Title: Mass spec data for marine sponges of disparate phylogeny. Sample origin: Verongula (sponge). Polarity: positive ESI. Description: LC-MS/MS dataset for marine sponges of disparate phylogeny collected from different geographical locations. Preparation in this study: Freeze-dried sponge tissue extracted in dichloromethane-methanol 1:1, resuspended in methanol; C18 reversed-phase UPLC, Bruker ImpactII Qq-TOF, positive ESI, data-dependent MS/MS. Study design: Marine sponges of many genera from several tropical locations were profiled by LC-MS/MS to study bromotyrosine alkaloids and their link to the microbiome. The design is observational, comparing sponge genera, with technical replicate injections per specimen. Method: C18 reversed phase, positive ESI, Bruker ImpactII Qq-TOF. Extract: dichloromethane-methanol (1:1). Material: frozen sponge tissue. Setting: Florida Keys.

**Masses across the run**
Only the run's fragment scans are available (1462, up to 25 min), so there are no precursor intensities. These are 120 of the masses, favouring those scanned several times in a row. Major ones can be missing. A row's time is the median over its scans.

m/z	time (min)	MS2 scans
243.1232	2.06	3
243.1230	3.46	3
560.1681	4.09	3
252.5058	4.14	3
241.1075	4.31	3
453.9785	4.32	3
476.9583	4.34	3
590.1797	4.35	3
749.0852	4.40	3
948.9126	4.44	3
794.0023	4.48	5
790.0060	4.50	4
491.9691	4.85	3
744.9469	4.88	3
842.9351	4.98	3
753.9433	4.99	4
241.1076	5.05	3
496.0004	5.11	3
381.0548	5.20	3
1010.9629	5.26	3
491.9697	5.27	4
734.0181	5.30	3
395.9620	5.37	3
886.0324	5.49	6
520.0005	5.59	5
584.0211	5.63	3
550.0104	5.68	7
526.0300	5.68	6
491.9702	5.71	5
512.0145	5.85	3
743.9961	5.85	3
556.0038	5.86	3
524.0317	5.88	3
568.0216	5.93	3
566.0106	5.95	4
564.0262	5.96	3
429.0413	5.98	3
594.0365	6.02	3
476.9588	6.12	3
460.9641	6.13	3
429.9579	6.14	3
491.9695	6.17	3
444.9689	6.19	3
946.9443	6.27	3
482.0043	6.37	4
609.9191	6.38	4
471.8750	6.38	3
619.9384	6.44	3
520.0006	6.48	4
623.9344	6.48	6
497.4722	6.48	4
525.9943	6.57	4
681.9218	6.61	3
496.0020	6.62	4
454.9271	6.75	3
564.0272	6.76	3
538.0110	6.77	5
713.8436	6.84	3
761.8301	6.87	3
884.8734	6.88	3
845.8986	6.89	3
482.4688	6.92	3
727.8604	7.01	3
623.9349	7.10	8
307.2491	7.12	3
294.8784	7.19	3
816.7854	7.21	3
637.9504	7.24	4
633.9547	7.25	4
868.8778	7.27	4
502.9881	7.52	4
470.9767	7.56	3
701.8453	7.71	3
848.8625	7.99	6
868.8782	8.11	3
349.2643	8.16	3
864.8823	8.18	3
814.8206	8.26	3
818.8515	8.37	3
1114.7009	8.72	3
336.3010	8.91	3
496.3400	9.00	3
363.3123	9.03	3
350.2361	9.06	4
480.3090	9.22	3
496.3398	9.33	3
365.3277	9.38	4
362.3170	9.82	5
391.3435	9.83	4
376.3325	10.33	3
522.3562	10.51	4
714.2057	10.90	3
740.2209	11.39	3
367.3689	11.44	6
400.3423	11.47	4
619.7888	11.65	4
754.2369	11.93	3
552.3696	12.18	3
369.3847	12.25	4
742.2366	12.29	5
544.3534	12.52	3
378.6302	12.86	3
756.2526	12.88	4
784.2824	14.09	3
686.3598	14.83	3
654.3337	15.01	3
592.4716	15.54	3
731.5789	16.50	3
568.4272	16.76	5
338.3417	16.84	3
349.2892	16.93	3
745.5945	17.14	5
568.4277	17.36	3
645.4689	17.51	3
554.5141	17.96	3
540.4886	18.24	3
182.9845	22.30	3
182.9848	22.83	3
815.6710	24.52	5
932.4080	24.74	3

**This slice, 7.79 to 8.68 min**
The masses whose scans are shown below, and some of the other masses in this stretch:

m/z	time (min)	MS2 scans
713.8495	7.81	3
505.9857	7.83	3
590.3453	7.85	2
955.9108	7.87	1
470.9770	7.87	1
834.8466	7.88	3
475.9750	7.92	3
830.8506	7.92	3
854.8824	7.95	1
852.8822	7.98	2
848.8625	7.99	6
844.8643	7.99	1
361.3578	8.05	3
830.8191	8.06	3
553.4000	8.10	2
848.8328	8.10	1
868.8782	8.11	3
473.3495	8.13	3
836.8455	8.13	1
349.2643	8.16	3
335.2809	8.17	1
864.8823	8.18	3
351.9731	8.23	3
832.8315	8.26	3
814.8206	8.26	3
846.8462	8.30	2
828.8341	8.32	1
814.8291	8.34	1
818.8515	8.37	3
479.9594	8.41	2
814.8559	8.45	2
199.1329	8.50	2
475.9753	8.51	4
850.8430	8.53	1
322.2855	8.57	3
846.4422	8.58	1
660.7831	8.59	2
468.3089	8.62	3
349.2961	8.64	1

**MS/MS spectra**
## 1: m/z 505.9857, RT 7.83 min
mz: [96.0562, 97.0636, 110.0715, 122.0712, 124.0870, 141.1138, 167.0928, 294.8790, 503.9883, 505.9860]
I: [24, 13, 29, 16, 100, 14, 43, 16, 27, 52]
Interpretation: Low-mass fragments fit 141.1138 C6H13N4+, 124.0870 C6H10N3+, 122.0712 C6H8N3+, 110.0715 C5H8N3+. Commonly read as 110.0715 (histidine immonium), though other structures fit.

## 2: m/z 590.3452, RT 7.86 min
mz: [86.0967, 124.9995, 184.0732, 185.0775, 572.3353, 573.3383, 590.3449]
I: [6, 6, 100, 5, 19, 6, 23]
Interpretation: Best ion formula, uncertain: C29H53NO9P+.
Peak formulas, by exact mass:
  m/z 590.3449 precursor
  m/z 572.3353 C29H51NO8P+ loss of H2O
  m/z 184.0732 C5H15NO4P+
  m/z 124.9995 C2H6O4P+
  m/z 86.0967 C5H12N+

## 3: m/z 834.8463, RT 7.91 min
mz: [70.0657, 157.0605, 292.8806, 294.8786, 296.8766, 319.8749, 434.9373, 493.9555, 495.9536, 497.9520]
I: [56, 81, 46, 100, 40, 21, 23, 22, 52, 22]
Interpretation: Low-mass fragments fit 157.0605 C6H9N2O3+, 70.0657 C4H8N+. Commonly read as 70.0657 (proline immonium), though other structures fit.

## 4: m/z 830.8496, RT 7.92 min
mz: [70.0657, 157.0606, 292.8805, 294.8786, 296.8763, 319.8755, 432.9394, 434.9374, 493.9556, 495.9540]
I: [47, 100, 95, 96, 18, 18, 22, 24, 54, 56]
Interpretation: Low-mass fragments fit 157.0606 C6H9N2O3+, 70.0657 C4H8N+. Commonly read as 70.0657 (proline immonium), though other structures fit.

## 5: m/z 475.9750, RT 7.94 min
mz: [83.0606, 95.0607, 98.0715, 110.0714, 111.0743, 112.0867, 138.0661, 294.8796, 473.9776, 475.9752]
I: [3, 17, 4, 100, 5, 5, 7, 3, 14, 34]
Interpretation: Low-mass fragments fit 138.0661 C6H8N3O+, 110.0714 C5H8N3+, 95.0607 C5H7N2+. Commonly read as 110.0714 (histidine immonium), though other structures fit.

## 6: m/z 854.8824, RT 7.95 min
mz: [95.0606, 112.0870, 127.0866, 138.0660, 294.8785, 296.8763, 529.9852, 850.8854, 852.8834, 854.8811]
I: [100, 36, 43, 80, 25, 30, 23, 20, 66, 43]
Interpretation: Low-mass fragments fit 138.0660 C6H8N3O+, 112.0870 C5H10N3+, 95.0606 C5H7N2+.

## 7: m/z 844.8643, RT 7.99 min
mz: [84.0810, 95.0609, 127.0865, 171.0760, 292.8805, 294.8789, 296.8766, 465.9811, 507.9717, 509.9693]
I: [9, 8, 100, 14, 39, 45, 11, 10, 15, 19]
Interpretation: Low-mass fragments fit 171.0760 C7H11N2O3+, 95.0609 C5H7N2+, 84.0810 C5H10N+.

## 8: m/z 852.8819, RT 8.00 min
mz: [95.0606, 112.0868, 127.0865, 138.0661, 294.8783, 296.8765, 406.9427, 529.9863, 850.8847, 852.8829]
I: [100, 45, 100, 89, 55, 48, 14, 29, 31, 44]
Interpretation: Low-mass fragments fit 138.0661 C6H8N3O+, 112.0868 C5H10N3+, 95.0606 C5H7N2+.

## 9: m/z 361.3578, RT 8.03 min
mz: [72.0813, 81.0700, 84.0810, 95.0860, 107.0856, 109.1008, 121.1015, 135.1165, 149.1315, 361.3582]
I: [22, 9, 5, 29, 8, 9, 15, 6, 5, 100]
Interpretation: Likely formula C24H44N2 ([M+H]+, ion C24H45N2+). Confidence 0.90.
Peak formulas, by exact mass:
  m/z 361.3582 precursor
  m/z 135.1165 C10H15+
  m/z 121.1015 C9H13+
  m/z 109.1008 C8H13+
  m/z 107.0856 C8H11+
  m/z 95.0860 C7H11+
  m/z 84.0810 C5H10N+
  m/z 81.0700 C6H9+
  m/z 72.0813 C4H10N+

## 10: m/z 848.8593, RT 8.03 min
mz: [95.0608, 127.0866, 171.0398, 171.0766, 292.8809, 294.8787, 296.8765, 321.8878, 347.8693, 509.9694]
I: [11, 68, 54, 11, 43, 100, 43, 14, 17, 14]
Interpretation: Low-mass fragments fit 171.0766 C7H11N2O3+, 171.0398 C6H7N2O4+, 95.0608 C5H7N2+.

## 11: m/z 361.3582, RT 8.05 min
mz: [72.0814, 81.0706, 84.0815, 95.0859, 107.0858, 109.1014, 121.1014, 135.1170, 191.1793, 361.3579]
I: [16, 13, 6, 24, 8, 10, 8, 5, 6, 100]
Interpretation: Ion formula C24H45N2+; adduct and structure open. Confidence 0.99.
Peak formulas, by exact mass:
  m/z 361.3579 precursor
  m/z 191.1793 C14H23+
  m/z 135.1170 C10H15+
  m/z 121.1014 C9H13+
  m/z 109.1014 C8H13+
  m/z 107.0858 C8H11+
  m/z 95.0859 C7H11+
  m/z 84.0815 C5H10N+
  m/z 81.0706 C6H9+
  m/z 72.0814 C4H10N+

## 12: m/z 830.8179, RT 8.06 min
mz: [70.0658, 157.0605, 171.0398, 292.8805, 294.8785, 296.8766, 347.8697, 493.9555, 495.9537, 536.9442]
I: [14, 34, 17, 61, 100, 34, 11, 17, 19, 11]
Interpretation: Low-mass fragments fit 171.0398 C6H7N2O4+, 157.0605 C6H9N2O3+, 70.0658 C4H8N+.

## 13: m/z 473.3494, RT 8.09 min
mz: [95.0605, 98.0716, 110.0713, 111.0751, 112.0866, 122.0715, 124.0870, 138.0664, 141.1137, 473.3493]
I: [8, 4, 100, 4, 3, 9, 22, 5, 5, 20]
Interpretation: Ion formula C27H45N4O3+; adduct and structure open. Confidence 0.99.
Peak formulas, by exact mass:
  m/z 473.3493 precursor
  m/z 141.1137 C6H13N4+
  m/z 138.0664 C6H8N3O+
  m/z 124.0870 C6H10N3+
  m/z 122.0715 C6H8N3+
  m/z 110.0713 C5H8N3+
  m/z 98.0716 C4H8N3+
  m/z 95.0605 C5H7N2+

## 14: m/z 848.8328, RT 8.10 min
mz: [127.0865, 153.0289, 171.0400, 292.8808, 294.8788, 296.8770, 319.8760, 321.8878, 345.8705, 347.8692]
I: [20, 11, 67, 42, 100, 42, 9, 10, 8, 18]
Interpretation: Low-mass fragments fit 171.0400 C6H7N2O4+.

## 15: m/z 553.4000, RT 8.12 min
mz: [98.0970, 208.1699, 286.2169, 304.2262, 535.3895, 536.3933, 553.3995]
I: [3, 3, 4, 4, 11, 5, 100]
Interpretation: Best ion formula, uncertain: C34H53N2O4+. Confidence 0.50.
Peak formulas, by exact mass:
  m/z 553.3995 precursor
  m/z 535.3895 C34H51N2O3+ loss of H2O
  m/z 286.2169 C19H28NO+
  m/z 208.1699 C13H22NO+
  m/z 98.0970 C6H12N+

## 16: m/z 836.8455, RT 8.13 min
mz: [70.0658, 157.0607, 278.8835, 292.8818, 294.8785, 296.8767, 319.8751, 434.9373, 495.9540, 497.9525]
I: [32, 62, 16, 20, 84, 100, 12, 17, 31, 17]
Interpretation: Low-mass fragments fit 157.0607 C6H9N2O3+, 70.0658 C4H8N+. Commonly read as 70.0658 (proline immonium), though other structures fit.

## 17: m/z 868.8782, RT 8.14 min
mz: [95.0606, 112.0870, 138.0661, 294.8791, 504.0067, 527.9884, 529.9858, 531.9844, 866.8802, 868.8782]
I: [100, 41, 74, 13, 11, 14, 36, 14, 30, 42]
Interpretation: Low-mass fragments fit 138.0661 C6H8N3O+, 112.0870 C5H10N3+, 95.0606 C5H7N2+.

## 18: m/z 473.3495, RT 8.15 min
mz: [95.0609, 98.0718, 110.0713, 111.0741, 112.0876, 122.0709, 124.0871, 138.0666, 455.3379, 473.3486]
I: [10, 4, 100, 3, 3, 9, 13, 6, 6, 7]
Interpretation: Ion formula C27H45N4O3+; adduct and structure open. Confidence 0.99.
Peak formulas, by exact mass:
  m/z 473.3486 precursor
  m/z 455.3379 C27H43N4O2+ loss of H2O
  m/z 138.0666 C6H8N3O+
  m/z 124.0871 C6H10N3+
  m/z 122.0709 C6H8N3+
  m/z 110.0713 C5H8N3+
  m/z 98.0718 C4H8N3+
  m/z 95.0609 C5H7N2+

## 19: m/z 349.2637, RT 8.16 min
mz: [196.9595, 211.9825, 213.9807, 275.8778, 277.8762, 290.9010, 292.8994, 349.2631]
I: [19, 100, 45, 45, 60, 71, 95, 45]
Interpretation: Best ion formula, uncertain: C24H33N2+. A better scan would help confirm this. Some main peaks are unassigned, so the spectrum may be mixed.

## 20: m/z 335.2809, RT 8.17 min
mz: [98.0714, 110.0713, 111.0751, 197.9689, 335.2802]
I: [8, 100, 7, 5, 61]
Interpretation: Best ion formula, uncertain: C19H35N4O+. Confidence 0.62.
Peak formulas, by exact mass:
  m/z 335.2802 precursor
  m/z 110.0713 C5H8N3+
  m/z 98.0714 C4H8N3+

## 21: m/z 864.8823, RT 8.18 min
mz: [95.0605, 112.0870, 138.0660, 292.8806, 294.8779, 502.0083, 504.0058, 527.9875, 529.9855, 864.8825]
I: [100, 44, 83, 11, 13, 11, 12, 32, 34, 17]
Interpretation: Low-mass fragments fit 138.0660 C6H8N3O+, 112.0870 C5H10N3+, 95.0605 C5H7N2+.

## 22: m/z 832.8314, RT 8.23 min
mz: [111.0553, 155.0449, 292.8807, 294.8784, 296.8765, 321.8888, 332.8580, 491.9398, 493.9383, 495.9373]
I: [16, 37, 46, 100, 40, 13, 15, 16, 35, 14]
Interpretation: Low-mass fragments fit 155.0449 C6H7N2O3+, 111.0553 C5H7N2O+.

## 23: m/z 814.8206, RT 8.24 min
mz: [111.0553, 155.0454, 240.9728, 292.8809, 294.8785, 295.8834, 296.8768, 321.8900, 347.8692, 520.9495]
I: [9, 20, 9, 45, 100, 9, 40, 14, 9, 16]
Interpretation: Low-mass fragments fit 155.0454 C6H7N2O3+, 111.0553 C5H7N2O+.

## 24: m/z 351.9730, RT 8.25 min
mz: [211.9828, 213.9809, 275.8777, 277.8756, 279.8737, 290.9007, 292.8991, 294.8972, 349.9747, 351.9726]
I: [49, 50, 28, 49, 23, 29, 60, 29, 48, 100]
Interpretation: Likely inorganic or metal-containing ion. Confidence 0.80.

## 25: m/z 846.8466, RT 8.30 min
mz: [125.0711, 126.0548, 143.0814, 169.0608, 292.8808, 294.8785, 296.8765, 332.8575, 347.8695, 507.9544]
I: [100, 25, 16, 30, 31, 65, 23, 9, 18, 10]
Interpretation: Low-mass fragments fit 169.0608 C7H9N2O3+, 143.0814 C6H11N2O2+.

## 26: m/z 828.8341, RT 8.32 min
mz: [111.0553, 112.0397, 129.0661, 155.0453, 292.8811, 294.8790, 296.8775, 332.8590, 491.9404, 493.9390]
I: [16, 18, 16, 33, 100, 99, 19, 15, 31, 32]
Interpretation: Low-mass fragments fit 155.0453 C6H7N2O3+, 129.0661 C5H9N2O2+, 112.0397 C5H6NO2+, 111.0553 C5H7N2O+.

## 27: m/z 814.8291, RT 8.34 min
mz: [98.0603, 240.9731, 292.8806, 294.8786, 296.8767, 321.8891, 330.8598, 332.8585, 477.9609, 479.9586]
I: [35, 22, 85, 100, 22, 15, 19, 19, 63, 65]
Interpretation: Low-mass fragments fit 98.0603 C5H8NO+.

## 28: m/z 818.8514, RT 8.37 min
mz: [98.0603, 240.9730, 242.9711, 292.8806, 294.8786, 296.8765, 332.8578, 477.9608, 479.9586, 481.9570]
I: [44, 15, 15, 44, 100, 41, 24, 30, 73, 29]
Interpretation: Low-mass fragments fit 98.0603 C5H8NO+.

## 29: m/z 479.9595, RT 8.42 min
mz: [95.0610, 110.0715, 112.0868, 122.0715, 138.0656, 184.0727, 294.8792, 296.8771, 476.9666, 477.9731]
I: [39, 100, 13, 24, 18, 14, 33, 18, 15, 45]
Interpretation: Low-mass fragments fit 122.0715 C6H8N3+, 112.0868 C5H10N3+, 110.0715 C5H8N3+, 95.0610 C5H7N2+. Commonly read as 110.0715 (histidine immonium), though other structures fit.

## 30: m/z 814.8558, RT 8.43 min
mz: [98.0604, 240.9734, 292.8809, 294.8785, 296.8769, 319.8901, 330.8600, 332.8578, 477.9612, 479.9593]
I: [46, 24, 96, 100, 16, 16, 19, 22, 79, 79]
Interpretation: [M+H]+ of Aerothionin (C24H26Br4N4O8); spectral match. C1C(C(=O)NCCCCNC(=O)C2=NOC3(C=C(Br)C(OC)=C(Br)C3O)C2)=NOC12C=C(Br)C(OC)=C(Br)C2O

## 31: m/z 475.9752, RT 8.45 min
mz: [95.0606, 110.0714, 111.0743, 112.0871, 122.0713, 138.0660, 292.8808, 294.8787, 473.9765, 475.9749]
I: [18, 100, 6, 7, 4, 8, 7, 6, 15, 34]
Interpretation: Low-mass fragments fit 138.0660 C6H8N3O+, 112.0871 C5H10N3+, 110.0714 C5H8N3+, 95.0606 C5H7N2+. Commonly read as 110.0714 (histidine immonium), though other structures fit.

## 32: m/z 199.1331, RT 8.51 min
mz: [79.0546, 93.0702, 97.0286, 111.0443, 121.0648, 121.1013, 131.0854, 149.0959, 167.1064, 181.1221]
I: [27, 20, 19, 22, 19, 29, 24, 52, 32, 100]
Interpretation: Ion formula C11H19O3+; adduct and structure open. Confidence 1.00.
Peak formulas, by exact mass:
  m/z 181.1221 C11H17O2+ loss of H2O
  m/z 167.1064 C10H15O2+ loss of CH4O
  m/z 149.0959 C10H13O+
  m/z 131.0854 C10H11+
  m/z 121.1013 C9H13+ loss of C2H6O3
  m/z 121.0648 C8H9O+
  m/z 111.0443 C6H7O2+ loss of C5H12O
  m/z 97.0286 C5H5O2+
  m/z 93.0702 C7H9+
  m/z 79.0546 C6H7+

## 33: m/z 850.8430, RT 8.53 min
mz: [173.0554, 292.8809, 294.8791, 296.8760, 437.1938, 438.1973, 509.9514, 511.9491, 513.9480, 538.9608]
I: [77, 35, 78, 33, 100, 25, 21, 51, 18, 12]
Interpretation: Low-mass fragments fit 173.0554 C6H9N2O4+.

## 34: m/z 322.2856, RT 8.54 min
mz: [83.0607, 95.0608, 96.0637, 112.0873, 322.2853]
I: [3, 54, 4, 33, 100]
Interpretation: Likely formula C19H35N3O ([M+H]+, ion C19H36N3O+). Confidence 1.00. Likely class: Fatty Acyls.
Peak formulas, by exact mass:
  m/z 322.2853 precursor
  m/z 112.0873 C5H10N3+
  m/z 95.0608 C5H7N2+
  m/z 83.0607 C4H7N2+
Chance of each structure for C19H35N3O [M+H]+:
  0.17 histamine-C14:0, CCCCCCCCCCCCCC(=O)NCCc1ncc[nH]1
  0.83 none of these

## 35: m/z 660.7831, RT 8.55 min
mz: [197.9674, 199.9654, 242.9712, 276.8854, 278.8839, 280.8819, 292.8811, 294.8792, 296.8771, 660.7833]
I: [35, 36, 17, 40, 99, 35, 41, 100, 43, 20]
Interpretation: Likely inorganic or metal-containing ion. Confidence 0.80.

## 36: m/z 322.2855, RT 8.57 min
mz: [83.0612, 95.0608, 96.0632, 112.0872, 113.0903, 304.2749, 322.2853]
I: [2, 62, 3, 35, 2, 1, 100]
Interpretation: Likely formula C19H35N3O ([M+H]+, ion C19H36N3O+). Confidence 1.00.
Peak formulas, by exact mass:
  m/z 322.2853 precursor
  m/z 112.0872 C5H10N3+
  m/z 95.0608 C5H7N2+
Chance of each structure for C19H35N3O [M+H]+:
  0.17 histamine-C14:0, CCCCCCCCCCCCCC(=O)NCCc1ncc[nH]1
  0.83 none of these

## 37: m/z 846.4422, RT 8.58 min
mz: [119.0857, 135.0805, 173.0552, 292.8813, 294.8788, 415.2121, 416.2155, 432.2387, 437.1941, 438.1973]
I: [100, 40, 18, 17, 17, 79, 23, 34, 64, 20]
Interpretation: Low-mass fragments fit 119.0857 C9H11+.

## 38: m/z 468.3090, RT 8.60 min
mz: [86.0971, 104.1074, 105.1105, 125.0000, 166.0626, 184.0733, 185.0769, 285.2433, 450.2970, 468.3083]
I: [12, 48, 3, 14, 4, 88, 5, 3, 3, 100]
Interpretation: Level 3: LPC 14:0 | C22H46NO7P | [M+H]+.
Peak formulas, by exact mass:
  m/z 468.3083 precursor
  m/z 184.0733 C5H15NO4P+
  m/z 166.0626 C5H13NO3P+
  m/z 125.0000 C2H6O4P+
  m/z 104.1074 C5H14NO+
  m/z 86.0971 C5H12N+

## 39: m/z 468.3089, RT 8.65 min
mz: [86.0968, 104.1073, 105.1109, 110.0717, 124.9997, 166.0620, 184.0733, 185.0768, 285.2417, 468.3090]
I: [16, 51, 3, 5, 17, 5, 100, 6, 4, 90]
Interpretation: Fragments are those of a lysophosphatidylcholine. Mass fits LPC 14:0, C22H46NO7P, as [M+H]+.
Peak formulas, by exact mass:
  m/z 468.3090 precursor
  m/z 184.0733 C5H15NO4P+
  m/z 124.9997 C2H6O4P+
  m/z 104.1073 C5H14NO+
  m/z 86.0968 C5H12N+

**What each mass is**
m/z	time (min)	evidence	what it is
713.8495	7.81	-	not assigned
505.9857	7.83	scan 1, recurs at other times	not assigned (perhaps background, or a peak's tail)
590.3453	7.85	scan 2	tentatively C29H53NO9P+
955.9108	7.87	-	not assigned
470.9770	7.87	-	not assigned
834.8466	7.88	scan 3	not assigned
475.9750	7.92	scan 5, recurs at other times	not assigned (perhaps background, or a peak's tail)
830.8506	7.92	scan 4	not assigned
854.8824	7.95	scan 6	not assigned
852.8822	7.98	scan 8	not assigned
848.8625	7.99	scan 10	not assigned
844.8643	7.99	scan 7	not assigned
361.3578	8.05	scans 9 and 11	probably C24H44N2 [M+H]+
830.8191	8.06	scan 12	not assigned
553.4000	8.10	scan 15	tentatively C34H53N2O4+
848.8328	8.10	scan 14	not assigned
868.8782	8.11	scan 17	not assigned
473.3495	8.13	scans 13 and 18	C27H45N4O3+
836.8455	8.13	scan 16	not assigned
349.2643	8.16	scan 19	tentatively C24H33N2+ (the spectrum may be mixed)
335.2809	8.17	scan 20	tentatively C19H35N4O+
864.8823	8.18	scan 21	not assigned
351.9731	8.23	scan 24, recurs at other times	probably an inorganic or metal-containing ion (perhaps background, or a peak's tail)
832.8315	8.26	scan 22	not assigned
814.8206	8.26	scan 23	not assigned
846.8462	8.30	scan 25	not assigned
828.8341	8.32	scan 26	not assigned
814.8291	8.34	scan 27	not assigned
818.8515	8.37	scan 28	not assigned
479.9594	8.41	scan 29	not assigned
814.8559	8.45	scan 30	putatively Aerothionin, C24H26Br4N4O8 [M+H]+
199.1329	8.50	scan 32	C11H19O3+
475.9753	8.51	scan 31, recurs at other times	not assigned (perhaps background, or a peak's tail)
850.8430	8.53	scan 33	not assigned
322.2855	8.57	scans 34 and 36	probably C19H35N3O [M+H]+
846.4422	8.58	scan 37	not assigned
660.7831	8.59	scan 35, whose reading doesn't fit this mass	not assigned
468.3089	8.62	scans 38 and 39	LPC 14:0, C22H46NO7P [M+H]+
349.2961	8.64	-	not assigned